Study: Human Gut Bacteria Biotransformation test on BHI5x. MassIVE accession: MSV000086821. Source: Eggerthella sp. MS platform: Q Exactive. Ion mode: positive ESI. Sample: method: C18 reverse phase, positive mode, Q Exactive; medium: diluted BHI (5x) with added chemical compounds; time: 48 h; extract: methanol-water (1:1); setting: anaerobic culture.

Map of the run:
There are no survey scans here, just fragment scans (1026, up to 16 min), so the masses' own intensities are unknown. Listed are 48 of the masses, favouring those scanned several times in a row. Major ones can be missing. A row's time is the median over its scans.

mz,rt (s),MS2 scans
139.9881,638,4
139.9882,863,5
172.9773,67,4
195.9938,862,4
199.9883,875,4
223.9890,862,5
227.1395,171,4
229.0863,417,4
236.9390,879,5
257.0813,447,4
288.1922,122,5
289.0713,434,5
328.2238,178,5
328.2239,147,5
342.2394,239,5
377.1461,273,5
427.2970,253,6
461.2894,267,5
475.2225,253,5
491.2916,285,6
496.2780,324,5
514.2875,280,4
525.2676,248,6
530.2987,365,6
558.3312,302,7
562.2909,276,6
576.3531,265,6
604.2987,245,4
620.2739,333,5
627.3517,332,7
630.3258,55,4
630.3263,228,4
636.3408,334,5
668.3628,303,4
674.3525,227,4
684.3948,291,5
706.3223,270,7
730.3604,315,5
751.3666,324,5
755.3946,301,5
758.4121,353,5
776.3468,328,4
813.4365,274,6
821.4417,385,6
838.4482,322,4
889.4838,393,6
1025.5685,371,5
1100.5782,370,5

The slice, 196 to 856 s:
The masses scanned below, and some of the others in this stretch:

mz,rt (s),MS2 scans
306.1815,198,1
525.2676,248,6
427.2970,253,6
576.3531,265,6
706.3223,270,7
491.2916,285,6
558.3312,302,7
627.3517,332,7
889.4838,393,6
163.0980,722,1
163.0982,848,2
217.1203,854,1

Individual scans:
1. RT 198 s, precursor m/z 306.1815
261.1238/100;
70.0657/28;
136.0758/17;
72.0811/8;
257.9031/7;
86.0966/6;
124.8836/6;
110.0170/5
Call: Best formula C16H23N3O3 as [M+H]+; not identified further.
Annotated peaks:
70.0657 = C4H8N+
72.0811 = C4H10N+
86.0966 = C5H12N+
136.0758 = C8H10NO+
261.1238 = C14H17N2O3+ loss of C2H7N

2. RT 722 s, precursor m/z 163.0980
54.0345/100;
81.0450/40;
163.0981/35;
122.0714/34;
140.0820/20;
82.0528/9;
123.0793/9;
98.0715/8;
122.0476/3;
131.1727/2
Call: Composition C8H11N4+; not identified further.
Annotated peaks:
54.0345 = C3H4N+
81.0450 = C4H5N2+ loss of C4H6N2
98.0715 = C4H8N3+ loss of C4H3N
122.0714 = C6H8N3+ loss of C2H3N
163.0981 = C8H11N4+ precursor

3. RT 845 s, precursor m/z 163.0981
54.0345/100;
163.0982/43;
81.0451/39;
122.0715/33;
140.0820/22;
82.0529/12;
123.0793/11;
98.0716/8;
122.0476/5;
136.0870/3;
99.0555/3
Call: Composition C8H11N4+; not identified further.
Annotated peaks:
54.0345 = C3H4N+
81.0451 = C4H5N2+ loss of C4H6N2
98.0716 = C4H8N3+ loss of C4H3N
122.0715 = C6H8N3+ loss of C2H3N
123.0793 = C6H9N3+•
163.0982 = C8H11N4+ precursor

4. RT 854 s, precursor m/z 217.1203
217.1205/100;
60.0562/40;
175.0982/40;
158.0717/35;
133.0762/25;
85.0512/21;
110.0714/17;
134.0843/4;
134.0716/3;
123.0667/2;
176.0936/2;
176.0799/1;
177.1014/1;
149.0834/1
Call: C10H13N6+; most likely C10H12N6 as [M+H]+. No structure assigned.
Chance of each structure for C10H12N6 [M+H]+:
2-N-(4-methylphenyl)-1,3,5-triazine-2,4,6-triamine, Cc1ccc(Nc2nc(N)nc(N)n2)cc1 10%
2-N-(3-methylphenyl)-1,3,5-triazine-2,4,6-triamine, Cc1cccc(Nc2nc(N)nc(N)n2)c1 4%
other 86%
Annotated peaks:
110.0714 = C5H8N3+
123.0667 = C5H7N4+ loss of C5H6N2
133.0762 = C8H9N2+ loss of C2H4N4
134.0716 = C7H8N3+ loss of C3H5N3
158.0717 = C9H8N3+ loss of CH5N3
175.0982 = C9H11N4+ loss of CH2N2
217.1205 = C10H13N6+ precursor

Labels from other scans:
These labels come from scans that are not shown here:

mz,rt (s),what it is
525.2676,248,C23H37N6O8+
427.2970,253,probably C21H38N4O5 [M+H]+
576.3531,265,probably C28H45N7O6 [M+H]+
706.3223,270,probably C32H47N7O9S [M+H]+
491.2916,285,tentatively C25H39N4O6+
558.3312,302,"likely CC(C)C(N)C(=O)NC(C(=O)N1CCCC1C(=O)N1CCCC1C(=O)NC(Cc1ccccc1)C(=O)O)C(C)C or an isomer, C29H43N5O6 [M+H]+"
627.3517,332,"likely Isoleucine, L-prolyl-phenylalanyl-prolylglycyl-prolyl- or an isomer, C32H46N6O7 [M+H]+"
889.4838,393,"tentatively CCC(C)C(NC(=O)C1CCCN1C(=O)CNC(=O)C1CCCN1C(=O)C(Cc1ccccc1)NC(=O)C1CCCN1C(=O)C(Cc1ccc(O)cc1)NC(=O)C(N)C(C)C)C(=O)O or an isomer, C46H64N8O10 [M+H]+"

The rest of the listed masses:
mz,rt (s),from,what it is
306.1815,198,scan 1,probably C16H23N3O3 [M+H]+
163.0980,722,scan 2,C8H11N4+
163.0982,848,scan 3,C8H11N4+
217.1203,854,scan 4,probably C10H12N6 [M+H]+